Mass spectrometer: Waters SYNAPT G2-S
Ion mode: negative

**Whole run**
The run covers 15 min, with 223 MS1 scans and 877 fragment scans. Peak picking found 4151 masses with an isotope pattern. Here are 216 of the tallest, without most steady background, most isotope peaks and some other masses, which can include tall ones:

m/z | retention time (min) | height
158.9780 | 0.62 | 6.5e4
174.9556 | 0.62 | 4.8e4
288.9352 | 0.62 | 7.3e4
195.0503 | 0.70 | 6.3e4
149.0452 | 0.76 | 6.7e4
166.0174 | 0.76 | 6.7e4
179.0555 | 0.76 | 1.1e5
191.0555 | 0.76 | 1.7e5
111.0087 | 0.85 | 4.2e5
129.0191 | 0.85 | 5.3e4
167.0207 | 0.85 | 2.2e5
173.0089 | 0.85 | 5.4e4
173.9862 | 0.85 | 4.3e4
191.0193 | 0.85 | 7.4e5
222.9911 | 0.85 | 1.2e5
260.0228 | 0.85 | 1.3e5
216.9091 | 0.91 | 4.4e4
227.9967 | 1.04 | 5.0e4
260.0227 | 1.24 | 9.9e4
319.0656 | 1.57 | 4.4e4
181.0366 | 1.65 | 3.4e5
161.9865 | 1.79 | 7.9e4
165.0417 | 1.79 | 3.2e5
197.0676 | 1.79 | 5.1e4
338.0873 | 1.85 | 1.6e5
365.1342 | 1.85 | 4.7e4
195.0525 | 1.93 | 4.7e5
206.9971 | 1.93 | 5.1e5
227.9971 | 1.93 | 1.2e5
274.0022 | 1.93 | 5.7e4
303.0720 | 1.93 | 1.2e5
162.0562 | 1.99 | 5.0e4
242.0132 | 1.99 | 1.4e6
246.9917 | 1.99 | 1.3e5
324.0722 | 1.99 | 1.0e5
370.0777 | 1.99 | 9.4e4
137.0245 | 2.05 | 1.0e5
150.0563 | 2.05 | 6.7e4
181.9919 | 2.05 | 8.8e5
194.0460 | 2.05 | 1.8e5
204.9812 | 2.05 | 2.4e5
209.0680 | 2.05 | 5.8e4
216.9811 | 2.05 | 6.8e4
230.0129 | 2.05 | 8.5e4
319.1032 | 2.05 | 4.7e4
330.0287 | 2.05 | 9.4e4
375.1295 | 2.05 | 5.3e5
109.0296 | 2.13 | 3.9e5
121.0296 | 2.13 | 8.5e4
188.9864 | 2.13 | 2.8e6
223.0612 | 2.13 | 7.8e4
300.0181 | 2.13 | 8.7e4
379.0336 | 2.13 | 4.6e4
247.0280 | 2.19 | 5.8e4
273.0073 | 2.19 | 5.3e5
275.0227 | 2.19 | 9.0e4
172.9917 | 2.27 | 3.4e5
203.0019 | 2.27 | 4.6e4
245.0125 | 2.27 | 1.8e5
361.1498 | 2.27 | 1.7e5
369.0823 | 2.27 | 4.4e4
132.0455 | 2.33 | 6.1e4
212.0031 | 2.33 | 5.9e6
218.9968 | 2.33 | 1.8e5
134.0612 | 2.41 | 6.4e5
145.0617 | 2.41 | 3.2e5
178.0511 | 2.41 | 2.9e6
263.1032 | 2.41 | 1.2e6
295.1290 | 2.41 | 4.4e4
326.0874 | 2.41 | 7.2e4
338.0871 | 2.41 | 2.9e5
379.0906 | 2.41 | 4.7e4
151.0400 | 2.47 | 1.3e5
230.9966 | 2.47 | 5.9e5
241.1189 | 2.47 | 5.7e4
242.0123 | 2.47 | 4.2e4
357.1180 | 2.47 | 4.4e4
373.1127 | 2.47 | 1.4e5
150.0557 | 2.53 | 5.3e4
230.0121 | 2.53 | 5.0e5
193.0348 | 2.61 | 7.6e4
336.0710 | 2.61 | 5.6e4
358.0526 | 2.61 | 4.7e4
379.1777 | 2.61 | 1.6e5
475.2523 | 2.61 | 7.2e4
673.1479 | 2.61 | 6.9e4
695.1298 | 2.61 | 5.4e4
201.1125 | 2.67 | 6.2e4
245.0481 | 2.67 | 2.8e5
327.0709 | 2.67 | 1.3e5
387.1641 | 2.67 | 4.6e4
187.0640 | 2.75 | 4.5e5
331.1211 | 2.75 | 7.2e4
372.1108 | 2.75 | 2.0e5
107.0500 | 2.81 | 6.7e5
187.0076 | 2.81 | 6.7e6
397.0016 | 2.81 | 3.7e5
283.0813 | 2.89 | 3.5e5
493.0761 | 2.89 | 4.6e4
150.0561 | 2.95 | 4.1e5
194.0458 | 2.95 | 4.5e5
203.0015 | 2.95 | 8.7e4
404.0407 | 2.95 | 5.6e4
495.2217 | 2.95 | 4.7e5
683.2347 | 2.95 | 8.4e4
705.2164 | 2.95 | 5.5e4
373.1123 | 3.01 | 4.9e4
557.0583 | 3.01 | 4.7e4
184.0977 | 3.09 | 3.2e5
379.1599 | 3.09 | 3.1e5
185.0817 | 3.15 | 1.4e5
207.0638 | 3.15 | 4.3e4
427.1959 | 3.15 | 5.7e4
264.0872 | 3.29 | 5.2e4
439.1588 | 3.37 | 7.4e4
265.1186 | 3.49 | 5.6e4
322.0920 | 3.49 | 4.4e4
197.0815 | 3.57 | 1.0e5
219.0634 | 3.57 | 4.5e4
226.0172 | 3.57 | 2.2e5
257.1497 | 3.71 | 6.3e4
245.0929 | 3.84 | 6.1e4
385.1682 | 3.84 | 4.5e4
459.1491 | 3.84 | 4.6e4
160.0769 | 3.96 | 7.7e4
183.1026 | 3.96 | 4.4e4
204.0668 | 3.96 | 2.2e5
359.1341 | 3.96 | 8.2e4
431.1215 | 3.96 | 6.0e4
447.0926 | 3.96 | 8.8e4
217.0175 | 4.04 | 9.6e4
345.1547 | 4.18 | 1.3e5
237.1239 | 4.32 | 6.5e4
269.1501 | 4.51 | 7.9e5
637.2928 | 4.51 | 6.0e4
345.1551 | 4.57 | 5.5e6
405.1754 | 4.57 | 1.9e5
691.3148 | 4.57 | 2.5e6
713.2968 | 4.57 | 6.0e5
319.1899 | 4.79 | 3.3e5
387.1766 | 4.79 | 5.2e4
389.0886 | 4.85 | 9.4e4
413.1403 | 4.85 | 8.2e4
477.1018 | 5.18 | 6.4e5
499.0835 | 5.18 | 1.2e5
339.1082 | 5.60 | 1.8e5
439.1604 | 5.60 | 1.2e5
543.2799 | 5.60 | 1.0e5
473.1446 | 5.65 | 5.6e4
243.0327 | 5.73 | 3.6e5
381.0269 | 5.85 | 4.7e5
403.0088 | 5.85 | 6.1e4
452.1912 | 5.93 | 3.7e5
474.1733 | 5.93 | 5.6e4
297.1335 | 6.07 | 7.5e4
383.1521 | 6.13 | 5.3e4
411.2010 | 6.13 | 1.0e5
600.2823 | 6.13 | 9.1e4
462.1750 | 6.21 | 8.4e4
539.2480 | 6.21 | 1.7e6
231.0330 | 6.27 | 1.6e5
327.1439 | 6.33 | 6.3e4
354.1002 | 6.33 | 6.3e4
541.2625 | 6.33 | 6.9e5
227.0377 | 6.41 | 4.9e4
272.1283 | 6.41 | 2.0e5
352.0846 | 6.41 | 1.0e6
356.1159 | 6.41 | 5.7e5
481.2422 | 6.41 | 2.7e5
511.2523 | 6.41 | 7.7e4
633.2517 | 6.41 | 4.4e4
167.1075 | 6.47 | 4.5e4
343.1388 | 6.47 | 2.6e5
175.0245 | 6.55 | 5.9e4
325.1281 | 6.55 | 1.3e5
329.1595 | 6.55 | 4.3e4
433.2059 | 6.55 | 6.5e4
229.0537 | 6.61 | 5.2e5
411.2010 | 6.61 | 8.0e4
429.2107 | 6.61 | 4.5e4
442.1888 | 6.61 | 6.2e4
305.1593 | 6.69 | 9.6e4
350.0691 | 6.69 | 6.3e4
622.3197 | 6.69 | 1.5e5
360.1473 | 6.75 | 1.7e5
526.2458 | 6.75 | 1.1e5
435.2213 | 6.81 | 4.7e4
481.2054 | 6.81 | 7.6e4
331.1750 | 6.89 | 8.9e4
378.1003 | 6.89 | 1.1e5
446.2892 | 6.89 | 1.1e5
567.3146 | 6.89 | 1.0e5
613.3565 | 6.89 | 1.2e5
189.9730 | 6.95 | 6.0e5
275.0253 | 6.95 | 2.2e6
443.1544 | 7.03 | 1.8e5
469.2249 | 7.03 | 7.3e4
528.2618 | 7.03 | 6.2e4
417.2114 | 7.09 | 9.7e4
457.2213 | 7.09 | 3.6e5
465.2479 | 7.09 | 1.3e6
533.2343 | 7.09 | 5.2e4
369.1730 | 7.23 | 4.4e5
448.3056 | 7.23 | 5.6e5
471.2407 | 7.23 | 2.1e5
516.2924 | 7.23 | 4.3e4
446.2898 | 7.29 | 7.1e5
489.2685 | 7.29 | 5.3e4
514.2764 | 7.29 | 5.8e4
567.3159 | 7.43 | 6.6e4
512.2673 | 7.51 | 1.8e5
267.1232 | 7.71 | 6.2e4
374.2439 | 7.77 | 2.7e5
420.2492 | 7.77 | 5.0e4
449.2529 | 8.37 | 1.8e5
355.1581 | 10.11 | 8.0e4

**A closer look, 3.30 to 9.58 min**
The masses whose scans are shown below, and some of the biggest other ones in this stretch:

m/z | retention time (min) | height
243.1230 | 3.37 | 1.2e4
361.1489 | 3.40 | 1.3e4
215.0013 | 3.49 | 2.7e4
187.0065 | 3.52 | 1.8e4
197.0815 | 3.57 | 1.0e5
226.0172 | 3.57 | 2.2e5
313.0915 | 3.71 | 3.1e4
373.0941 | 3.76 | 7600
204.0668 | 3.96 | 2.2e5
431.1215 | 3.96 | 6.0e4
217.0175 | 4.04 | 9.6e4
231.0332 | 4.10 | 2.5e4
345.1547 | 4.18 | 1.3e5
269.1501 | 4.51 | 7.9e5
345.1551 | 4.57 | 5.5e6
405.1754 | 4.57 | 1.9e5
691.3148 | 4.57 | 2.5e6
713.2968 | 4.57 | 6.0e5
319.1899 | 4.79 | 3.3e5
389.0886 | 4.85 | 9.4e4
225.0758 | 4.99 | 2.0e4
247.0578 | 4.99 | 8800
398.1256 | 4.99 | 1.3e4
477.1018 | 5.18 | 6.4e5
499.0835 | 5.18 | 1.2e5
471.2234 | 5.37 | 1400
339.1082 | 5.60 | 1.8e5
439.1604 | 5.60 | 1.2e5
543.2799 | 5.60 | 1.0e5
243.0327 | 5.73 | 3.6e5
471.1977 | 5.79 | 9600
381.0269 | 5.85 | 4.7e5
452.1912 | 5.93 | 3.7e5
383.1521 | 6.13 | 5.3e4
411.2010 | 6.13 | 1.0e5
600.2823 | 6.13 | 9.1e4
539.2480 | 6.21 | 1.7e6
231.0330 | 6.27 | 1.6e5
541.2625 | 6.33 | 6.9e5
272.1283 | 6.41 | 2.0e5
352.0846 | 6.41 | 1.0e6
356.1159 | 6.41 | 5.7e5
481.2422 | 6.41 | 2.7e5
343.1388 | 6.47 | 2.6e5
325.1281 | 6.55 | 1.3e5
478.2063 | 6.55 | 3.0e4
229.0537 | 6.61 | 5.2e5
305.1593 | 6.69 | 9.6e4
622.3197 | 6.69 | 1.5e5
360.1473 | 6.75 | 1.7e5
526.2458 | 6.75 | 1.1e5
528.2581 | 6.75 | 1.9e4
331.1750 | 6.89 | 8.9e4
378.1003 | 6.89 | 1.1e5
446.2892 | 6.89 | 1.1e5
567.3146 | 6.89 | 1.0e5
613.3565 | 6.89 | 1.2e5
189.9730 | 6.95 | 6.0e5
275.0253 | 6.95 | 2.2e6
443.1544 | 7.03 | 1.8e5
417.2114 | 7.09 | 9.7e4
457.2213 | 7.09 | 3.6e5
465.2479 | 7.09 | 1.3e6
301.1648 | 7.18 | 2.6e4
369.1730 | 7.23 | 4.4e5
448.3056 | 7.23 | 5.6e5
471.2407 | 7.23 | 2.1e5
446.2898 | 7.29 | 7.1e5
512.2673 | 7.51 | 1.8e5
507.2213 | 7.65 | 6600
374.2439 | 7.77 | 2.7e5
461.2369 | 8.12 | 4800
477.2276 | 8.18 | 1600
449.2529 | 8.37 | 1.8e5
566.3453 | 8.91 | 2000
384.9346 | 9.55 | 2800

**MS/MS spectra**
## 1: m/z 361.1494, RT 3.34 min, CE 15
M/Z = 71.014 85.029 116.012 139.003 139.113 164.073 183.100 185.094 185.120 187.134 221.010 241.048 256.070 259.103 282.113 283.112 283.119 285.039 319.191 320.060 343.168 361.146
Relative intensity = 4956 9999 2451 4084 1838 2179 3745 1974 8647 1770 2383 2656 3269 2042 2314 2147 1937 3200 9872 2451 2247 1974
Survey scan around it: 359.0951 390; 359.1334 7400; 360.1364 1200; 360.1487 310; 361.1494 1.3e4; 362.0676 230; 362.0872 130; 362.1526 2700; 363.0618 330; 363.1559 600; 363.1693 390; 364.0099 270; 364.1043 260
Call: Best ion formula, uncertain: C16H25O9-. This scan alone may not settle the call. Some main peaks are unassigned, so the spectrum may be mixed.

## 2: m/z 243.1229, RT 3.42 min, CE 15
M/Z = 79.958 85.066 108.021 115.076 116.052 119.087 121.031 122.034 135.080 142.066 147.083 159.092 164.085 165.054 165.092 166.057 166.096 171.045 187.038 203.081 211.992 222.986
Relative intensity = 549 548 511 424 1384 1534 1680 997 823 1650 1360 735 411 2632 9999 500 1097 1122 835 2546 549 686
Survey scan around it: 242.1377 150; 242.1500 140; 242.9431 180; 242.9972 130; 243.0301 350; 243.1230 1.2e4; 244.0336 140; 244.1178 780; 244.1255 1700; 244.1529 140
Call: Best ion formula, uncertain: C12H19O5-. (p = 0.58).
Peaks:
  165.092: C10H13O2-
  147.083: C10H11O-
  119.087: C9H11-
  115.076: C6H11O2-
  85.066: C5H9O-

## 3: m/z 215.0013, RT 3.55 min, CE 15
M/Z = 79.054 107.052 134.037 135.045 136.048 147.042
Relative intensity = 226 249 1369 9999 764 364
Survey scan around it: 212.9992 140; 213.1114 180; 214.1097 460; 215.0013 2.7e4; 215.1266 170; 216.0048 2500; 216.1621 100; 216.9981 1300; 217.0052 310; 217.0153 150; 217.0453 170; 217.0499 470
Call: Likely formula C8H8O5S ([M-H]-, ion C8H7O5S-). (p = 1.00).
Ranked candidates for C8H8O5S [M-H]-:
  (5-ethenyl-2-hydroxyphenyl)oxidanesulfonic acid, C=Cc1ccc(O)c(OS(=O)(=O)O)c1 0.21
  (4-ethenyl-2-hydroxyphenyl) hydrogen sulfate, C=Cc1ccc(OS(=O)(=O)O)c(O)c1 (in silico) 0.05
  other 0.74
Peaks:
  135.045: C8H7O2-

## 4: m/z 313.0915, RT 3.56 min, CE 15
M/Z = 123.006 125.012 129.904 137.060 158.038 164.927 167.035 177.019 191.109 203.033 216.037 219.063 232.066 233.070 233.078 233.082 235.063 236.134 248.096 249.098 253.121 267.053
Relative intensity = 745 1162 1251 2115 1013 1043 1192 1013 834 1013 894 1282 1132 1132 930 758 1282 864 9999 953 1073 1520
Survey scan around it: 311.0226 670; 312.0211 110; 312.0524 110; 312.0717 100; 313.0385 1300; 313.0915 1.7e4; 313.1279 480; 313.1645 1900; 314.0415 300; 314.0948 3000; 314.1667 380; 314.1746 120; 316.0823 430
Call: Best ion formula, uncertain: C14H17O8-. This scan alone may not settle the call. Some main peaks are unassigned, so the spectrum may be mixed.

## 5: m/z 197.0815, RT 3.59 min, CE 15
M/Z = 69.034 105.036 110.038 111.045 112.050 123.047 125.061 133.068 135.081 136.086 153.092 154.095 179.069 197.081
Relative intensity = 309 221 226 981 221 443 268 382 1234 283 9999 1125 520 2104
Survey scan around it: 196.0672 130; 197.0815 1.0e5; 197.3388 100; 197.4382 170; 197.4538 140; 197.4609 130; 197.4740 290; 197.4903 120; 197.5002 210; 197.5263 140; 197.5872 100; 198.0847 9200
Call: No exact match. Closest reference: 5,9-dihydroxy-5,7,7-trimethyl-4,5a,6,8,8a,9-hexahydro-1H-azuleno[5,6-c]furan-3-one, CC1(C)CC2C(O)C3=C(CC(C)(O)C2C1)C(=O)OC3 ([M-H]- 265.1445), shifted by -68.0626 (-C5H8). That gives C10H14O4 ([M-H]-). The formula is firmer than the structure.
Peaks:
  197.081: C10H13O4- precursor
  153.092: C9H13O2-
  135.081: C9H11O-
  125.061: C7H9O2-
  123.047: C7H7O2-
  111.045: C6H7O2-
  69.034: C4H5O-

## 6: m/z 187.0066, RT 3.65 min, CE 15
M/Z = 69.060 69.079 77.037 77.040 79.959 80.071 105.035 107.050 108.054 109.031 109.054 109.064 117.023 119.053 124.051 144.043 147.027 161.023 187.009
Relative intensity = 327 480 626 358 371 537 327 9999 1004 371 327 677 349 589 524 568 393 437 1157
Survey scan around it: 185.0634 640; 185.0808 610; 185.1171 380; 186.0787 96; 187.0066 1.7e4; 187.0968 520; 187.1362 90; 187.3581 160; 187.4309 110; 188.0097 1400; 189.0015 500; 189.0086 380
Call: Likely p-Cresol sulfate, Cc1ccc(OS(=O)(=O)O)cc1 (C7H8O4S, [M-H]-). This scan alone may not settle the call. (p = 0.78).
Ranked candidates for C7H8O4S [M-H]-:
  p-Cresol sulfate, Cc1ccc(OS(=O)(=O)O)cc1 0.78
  other 0.22
Peaks:
  187.009: C7H7O4S- precursor
  107.050: C7H7O- (piece *Oc1ccc(C)cc1)

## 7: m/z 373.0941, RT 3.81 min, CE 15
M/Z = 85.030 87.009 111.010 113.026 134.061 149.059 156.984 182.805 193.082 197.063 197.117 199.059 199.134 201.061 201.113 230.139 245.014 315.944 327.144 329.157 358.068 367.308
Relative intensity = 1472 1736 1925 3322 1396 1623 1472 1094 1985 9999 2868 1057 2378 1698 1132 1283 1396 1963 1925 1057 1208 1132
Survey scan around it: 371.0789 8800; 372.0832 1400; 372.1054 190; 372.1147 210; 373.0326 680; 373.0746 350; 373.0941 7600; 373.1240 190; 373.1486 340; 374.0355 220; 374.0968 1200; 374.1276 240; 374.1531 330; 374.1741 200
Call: Mass differences fit C6H8O6 to 197.063. Low-mass fragments fit 111.010 C5H3O3-, 87.009 C3H3O3-, 85.030 C4H5O2-.

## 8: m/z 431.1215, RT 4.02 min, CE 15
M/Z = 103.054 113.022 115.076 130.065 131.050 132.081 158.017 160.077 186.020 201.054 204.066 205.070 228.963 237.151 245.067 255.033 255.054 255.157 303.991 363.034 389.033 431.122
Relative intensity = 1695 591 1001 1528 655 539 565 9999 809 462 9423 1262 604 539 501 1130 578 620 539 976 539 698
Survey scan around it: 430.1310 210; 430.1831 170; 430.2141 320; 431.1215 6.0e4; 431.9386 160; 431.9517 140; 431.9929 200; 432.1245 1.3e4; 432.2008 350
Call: Ranked ion formulas (unconfirmed): C20H23N4O3S2- 0.14.

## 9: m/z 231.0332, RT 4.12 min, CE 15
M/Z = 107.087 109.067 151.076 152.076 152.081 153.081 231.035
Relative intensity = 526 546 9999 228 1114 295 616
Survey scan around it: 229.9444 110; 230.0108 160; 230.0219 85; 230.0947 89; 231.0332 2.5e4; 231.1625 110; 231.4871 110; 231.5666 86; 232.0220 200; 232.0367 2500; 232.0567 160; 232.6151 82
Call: Likely formula C9H12O5S ([M-H]-, ion C9H11O5S-). (p = 0.98).
Ranked candidates for C9H12O5S [M-H]-:
  CCCc1cc(O)cc(OS(=O)(=O)O)c1 (in silico) 0.22
  other 0.78
Peaks:
  231.035: C9H11O5S- precursor
  151.076: C9H11O2-
  109.067: C7H9O-
  107.087: C8H11-

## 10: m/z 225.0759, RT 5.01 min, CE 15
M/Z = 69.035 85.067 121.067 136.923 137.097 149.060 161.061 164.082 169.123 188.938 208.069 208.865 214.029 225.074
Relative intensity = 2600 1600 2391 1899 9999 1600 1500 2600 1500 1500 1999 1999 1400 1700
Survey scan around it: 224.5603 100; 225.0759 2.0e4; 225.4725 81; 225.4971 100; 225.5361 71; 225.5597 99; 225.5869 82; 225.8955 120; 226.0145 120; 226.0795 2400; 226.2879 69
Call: Best ion formula, uncertain: C11H13O5-. (p = 0.63).
Ranked candidates for C11H14O5 [M-H]-:
  3-(3-methylfuran-2,5-diyl)-dipropionic acid, Cc1cc(CCC(=O)O)oc1CCC(=O)O 0.12
  2-(2-carboxyethyl)-5-ethyl-4-methylfuran-3-carboxylic acid, CCc1oc(CCC(=O)O)c(C(=O)O)c1C 0.05
  C=C(CCC=C1OC(=O)OC1(C)C)C(=O)O 0.05
  other 0.78
Peaks:
  161.061: C10H9O2-
  149.060: C9H9O2-
  137.097: C9H13O-
  121.067: C8H9O-
  85.067: C5H9O-
  69.035: C4H5O-

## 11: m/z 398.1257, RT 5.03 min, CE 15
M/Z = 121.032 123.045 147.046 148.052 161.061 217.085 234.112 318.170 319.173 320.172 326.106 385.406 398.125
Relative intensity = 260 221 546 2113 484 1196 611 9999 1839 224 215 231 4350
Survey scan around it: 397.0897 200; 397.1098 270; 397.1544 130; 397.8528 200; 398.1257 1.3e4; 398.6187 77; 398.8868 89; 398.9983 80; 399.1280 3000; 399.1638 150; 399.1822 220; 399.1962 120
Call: Mass differences fit SO3 to 318.170.

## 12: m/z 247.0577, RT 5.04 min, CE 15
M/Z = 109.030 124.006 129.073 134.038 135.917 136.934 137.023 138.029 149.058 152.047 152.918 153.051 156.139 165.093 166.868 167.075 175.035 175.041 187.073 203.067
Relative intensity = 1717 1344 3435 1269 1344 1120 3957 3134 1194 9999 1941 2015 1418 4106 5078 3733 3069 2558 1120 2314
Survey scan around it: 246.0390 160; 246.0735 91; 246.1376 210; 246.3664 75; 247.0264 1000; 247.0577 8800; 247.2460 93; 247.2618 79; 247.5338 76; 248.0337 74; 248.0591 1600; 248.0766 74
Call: Best ion formula, uncertain: C11H12NaO5-. This ion alone may not settle the call.

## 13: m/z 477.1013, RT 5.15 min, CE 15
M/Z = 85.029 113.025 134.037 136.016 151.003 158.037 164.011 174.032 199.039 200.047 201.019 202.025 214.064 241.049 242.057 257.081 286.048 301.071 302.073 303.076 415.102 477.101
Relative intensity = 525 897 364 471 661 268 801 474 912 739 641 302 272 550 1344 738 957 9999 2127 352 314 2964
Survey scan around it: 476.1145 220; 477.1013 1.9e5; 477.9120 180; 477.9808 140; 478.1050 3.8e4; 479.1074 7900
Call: Likely formula C22H22O12 ([M-H]-, ion C22H21O12-). (p = 0.93). Likely class: Flavonoids.
Ranked candidates for C22H22O12 [M-H]-:
  Hesperetin 7-O-glucuronide, COc1ccc(C2CC(=O)c3c(O)cc(OC4OC(C(=O)O)C(O)C(O)C4O)cc3O2)cc1O 0.10
  other 0.90
Peaks:
  477.101: C22H21O12- precursor
  301.071: C16H13O6-
  257.081: C15H13O4-
  241.049: C14H9O4-
  199.039: C12H7O3-
  113.025: C5H5O3-
  85.029: C4H5O2-

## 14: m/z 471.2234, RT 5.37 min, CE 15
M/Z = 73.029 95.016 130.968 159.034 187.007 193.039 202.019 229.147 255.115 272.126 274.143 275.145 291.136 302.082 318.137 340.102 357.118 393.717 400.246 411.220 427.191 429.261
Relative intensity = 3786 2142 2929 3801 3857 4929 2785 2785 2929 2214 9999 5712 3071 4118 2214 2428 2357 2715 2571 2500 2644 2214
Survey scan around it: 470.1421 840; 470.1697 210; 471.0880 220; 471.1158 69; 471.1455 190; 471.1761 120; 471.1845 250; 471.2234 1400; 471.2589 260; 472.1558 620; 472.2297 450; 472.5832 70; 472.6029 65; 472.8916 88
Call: Low-mass fragments fit 73.029 C3H5O2-. The spectrum may be mixed.

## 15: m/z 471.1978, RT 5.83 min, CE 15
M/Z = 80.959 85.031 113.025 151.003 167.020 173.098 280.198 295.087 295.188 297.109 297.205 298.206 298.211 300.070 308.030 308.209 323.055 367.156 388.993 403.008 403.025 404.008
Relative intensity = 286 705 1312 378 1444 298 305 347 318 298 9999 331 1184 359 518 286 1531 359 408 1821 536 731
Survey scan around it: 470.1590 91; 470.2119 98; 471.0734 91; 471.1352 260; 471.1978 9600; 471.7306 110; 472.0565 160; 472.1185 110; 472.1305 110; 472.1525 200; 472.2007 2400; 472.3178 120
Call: Low-mass fragments fit 113.025 C5H5O3-, 85.031 C4H5O2-.

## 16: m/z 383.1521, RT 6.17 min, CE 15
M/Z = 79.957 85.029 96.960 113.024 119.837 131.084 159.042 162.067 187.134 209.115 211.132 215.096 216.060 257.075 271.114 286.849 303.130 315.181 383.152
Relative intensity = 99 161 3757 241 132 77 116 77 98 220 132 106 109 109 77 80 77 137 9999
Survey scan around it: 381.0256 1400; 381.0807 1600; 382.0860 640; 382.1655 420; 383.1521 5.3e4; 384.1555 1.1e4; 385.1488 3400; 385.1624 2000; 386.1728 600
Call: Likely formula C19H28O6S ([M-H]-, ion C19H27O6S-). (p = 0.92). Likely class: Steroids and steroid derivatives.
Ranked candidates for C19H28O6S [M-H]-:
  3beta-sulfooxy-16alpha-hydroxy-androst-5-en-17-one, CC12CCC3C(CC=C4CC(OS(=O)(=O)O)CCC43C)C1CC(O)C2=O 0.15
  CC12CCC3C(C(O)C=C4CC(OS(=O)(=O)O)CCC43C)C1CCC2=O 0.07
  CC12CCC3C(CC=C4CC(O)(OS(=O)(=O)O)CCC43C)C1CCC2=O 0.06
  11-ketoetiocholanolone sulfate, CC12CC(=O)C3C(CCC4CC(OS(=O)(=O)O)CCC43C)C1CCC2=O 0.05
  19-hydroxy-17-oxoandrost-5-en-3-yl sulfuric acid, CC12CCC3C(CC=C4CC(OS(=O)(=O)O)CCC43CO)C1CCC2=O 0.04
  other 0.63
Peaks:
  383.152: C19H27O6S- precursor
  113.024: C5H5O3-
  96.960: HO4S-
  85.029: C4H5O2-

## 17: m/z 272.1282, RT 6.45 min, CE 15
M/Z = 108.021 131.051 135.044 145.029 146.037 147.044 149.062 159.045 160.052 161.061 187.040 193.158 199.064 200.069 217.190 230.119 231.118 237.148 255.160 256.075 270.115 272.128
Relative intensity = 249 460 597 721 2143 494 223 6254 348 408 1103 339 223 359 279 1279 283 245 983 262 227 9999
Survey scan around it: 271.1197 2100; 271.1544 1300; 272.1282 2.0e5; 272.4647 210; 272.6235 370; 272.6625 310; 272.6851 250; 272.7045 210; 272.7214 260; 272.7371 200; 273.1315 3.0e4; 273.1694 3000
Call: The ion is C16H18NO3-. (p = 1.00).
Peaks:
  272.128: C16H18NO3- precursor
  230.119: C14H16NO2-
  187.040: C11H7O3-
  161.061: C10H9O2-
  159.045: C10H7O2-
  147.044: C9H7O2-
  145.029: C9H5O2-
  131.051: C9H7O-

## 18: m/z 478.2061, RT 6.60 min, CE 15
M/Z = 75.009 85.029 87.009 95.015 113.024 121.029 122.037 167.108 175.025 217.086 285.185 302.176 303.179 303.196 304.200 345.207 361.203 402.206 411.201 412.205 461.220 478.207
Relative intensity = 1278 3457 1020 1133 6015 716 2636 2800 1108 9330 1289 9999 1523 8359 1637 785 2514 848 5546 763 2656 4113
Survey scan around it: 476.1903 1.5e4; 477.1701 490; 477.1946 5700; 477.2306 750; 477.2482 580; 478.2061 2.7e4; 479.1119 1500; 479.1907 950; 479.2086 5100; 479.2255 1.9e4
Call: Mass differences fit C6H8O6 to 302.176. Low-mass fragments fit 95.015 C5H3O2-, 87.009 C3H3O3-, 75.009 C2H3O3-.

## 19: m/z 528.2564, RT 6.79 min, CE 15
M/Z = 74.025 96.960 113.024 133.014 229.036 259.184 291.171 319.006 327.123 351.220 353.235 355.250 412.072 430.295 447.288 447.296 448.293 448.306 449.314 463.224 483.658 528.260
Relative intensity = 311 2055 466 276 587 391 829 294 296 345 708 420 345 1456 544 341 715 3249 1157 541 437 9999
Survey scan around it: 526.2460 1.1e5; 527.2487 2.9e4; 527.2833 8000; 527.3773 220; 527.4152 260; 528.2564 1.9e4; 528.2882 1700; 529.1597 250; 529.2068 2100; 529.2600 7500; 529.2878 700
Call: Mass differences fit HPO3 to 448.293. Low-mass fragments fit 74.025 C2H4NO2-.

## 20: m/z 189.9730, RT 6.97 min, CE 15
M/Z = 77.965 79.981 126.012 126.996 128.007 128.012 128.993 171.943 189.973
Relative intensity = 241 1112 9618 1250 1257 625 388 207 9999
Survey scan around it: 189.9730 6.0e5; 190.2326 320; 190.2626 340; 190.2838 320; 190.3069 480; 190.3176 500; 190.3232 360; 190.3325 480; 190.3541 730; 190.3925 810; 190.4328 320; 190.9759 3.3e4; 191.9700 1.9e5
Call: Likely formula C6H6ClNO2S ([M-H]-, ion C6H5ClNO2S-). (p = 0.98).
Ranked candidates for C6H6ClNO2S [M-H]-:
  4-Chlorobenzenesulfonamide, NS(=O)(=O)c1ccc(Cl)cc1 0.17
  other 0.83
Peaks:
  189.973: C6H5ClNO2S- precursor
  126.996: C6H4ClO-
  126.012: C6H5ClN-

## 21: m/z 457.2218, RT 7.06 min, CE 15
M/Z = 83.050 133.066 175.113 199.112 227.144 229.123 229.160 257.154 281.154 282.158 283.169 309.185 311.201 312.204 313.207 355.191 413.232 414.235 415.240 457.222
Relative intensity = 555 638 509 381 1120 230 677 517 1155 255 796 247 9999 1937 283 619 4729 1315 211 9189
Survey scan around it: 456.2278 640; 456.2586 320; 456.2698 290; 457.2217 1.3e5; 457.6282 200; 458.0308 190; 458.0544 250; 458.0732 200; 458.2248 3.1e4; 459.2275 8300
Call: Likely formula C26H34O7 ([M-H]-, ion C26H33O7-). (p = 0.95).
Peaks:
  457.222: C26H33O7- precursor
  413.232: C25H33O5-
  355.191: C22H27O4-
  311.201: C21H27O2-
  283.169: C19H23O2-
  281.154: C19H21O2-
  257.154: C17H21O2-
  229.160: C16H21O-
  227.144: C16H19O-
  175.113: C12H15O-
  133.066: C9H9O-
  83.050: C5H7O-

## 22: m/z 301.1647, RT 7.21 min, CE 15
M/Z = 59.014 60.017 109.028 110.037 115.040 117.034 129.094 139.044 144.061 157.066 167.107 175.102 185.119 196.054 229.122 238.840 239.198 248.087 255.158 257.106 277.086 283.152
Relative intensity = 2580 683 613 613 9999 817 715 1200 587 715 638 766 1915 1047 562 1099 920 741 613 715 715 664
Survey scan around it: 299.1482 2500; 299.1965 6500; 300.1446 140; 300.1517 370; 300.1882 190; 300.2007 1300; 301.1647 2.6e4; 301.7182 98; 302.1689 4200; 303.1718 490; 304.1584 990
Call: The ion is C15H25O6-. (p = 0.97).
Peaks:
  255.158: C14H23O4-
  229.122: C15H17O2-
  185.119: C10H17O3-
  167.107: C10H15O2-
  157.066: C11H9O-
  129.094: C7H13O2-
  117.034: C8H5O-
  115.040: C5H7O3-
  59.014: C2H3O2-

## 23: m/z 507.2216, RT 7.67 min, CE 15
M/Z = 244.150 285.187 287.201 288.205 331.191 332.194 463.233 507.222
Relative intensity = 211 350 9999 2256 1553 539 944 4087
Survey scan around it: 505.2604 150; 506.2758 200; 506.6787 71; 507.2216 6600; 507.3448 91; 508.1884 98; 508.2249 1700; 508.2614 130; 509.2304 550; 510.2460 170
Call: The ion is C26H35O10-. (p = 0.98).
Peaks:
  507.222: C26H35O10- precursor
  463.233: C25H35O8-
  331.191: C20H27O4-
  287.201: C19H27O2-

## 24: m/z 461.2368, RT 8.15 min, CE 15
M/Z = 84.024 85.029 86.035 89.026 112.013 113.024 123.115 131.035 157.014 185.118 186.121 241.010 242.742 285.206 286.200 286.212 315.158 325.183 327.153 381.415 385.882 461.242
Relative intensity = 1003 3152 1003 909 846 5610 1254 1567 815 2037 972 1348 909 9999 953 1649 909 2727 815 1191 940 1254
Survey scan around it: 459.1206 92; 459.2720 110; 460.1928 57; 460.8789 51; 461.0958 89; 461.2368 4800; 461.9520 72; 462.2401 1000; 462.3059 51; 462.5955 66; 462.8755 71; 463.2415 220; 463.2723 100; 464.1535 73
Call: Mass differences fit C6H8O6 to 285.206. Low-mass fragments fit 113.024 C5H5O3-.

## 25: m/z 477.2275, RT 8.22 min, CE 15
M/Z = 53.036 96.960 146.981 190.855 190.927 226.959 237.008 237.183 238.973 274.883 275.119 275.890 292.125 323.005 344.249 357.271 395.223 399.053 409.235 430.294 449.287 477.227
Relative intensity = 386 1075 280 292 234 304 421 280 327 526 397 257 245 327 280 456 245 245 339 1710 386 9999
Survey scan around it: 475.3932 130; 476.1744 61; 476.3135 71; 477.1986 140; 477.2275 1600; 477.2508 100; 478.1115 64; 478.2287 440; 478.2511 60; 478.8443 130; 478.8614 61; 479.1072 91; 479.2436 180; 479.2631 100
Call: Best ion formula, uncertain: C24H38NaO6S-. This ion alone may not settle the call.

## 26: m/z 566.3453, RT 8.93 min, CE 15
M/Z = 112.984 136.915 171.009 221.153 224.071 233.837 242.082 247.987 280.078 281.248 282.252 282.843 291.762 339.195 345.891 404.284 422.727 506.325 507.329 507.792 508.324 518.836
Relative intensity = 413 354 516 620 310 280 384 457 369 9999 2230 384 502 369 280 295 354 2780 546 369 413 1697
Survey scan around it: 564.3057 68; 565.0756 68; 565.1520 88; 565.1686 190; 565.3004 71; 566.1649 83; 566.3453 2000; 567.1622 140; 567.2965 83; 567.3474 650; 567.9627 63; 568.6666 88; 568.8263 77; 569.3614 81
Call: Lipid: LPC 18:1 (C26H52NO7P, [M+HCOO]-).
Peaks:
  506.325: C25H49NO7P-
  281.248: C18H33O2-
  221.153: C14H21O2-

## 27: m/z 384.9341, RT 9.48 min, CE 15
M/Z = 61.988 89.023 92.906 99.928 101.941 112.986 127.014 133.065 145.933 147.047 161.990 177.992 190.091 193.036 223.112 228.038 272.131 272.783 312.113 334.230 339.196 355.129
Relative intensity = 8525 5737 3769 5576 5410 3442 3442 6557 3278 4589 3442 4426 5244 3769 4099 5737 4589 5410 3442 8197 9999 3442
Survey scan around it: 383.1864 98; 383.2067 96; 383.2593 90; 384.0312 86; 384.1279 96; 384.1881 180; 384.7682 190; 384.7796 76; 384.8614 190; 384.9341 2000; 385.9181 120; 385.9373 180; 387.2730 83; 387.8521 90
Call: Low-mass fragments fit 89.023 C3H5O3-.

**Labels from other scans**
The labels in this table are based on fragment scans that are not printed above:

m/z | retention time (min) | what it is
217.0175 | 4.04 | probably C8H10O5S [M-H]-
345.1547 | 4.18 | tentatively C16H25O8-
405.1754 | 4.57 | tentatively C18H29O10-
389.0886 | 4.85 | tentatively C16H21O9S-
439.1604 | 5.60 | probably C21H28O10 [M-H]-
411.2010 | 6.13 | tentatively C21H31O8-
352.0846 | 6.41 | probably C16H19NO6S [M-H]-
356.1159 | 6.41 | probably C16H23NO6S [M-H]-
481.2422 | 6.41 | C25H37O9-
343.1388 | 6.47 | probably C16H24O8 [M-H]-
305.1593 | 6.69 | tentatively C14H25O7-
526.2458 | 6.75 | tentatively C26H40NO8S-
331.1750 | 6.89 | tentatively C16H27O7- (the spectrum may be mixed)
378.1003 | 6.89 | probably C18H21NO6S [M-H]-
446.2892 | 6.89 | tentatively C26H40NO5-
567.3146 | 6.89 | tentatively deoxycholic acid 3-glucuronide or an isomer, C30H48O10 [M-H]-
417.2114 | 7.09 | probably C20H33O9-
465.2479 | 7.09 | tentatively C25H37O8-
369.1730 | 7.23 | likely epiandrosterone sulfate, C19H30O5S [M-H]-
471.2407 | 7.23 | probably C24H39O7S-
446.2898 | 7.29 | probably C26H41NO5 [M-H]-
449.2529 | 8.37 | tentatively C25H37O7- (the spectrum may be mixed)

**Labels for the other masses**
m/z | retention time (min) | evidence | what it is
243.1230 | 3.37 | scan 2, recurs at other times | tentatively C12H19O5- (perhaps background, or a peak's tail)
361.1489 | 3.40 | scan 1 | tentatively C16H25O9- (the spectrum may be mixed)
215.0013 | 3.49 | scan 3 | probably C8H8O5S [M-H]-
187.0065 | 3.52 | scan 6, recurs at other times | likely p-Cresol sulfate, C7H8O4S [M-H]- (perhaps background, or a peak's tail)
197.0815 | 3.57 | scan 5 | probably C10H14O4 [M-H]-
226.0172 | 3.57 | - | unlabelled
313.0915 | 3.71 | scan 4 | tentatively C14H17O8- (the spectrum may be mixed)
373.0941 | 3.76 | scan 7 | unlabelled
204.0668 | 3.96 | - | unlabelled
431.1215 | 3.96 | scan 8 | unlabelled
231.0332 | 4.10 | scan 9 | probably C9H12O5S [M-H]-
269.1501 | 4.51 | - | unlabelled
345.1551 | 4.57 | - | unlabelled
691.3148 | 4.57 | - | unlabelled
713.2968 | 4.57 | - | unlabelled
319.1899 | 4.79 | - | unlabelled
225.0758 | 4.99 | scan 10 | tentatively C11H13O5-
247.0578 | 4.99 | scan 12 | tentatively C11H12NaO5-
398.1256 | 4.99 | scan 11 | unlabelled
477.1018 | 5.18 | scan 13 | probably C22H22O12 [M-H]-
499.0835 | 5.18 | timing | probably [M+Na-2H]- of the molecule that gives 477.1018 (C22H22O12)
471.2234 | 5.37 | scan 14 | unlabelled
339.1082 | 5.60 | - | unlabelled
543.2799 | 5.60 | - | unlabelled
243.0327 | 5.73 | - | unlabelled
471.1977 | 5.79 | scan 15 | unlabelled
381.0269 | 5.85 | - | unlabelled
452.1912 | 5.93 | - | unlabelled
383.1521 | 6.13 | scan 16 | probably C19H28O6S [M-H]-
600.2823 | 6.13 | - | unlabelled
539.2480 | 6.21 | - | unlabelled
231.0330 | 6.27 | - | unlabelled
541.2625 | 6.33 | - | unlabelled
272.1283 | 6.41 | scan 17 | C16H18NO3-
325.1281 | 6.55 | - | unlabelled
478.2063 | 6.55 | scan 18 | unlabelled
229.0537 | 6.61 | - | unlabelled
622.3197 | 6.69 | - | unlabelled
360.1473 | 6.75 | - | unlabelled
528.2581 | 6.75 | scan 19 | unlabelled
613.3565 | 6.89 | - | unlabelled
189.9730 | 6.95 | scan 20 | probably C6H6ClNO2S [M-H]-
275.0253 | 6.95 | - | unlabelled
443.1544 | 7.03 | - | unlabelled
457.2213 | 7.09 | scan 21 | probably C26H34O7 [M-H]-
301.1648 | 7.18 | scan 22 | C15H25O6-
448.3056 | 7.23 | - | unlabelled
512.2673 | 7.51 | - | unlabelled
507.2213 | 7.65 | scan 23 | C26H35O10-
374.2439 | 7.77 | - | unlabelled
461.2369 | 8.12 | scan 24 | unlabelled
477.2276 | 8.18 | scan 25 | tentatively C24H38NaO6S-
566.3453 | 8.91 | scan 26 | LPC 18:1, C26H52NO7P [M+HCOO]-
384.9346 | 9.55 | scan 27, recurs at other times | unlabelled (perhaps background, or a peak's tail)

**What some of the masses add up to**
- At 5.18 min, 2 masses probably come from one molecule, C22H22O12: 477.1018 [M-H]- and 499.0835 [M+Na-2H]-.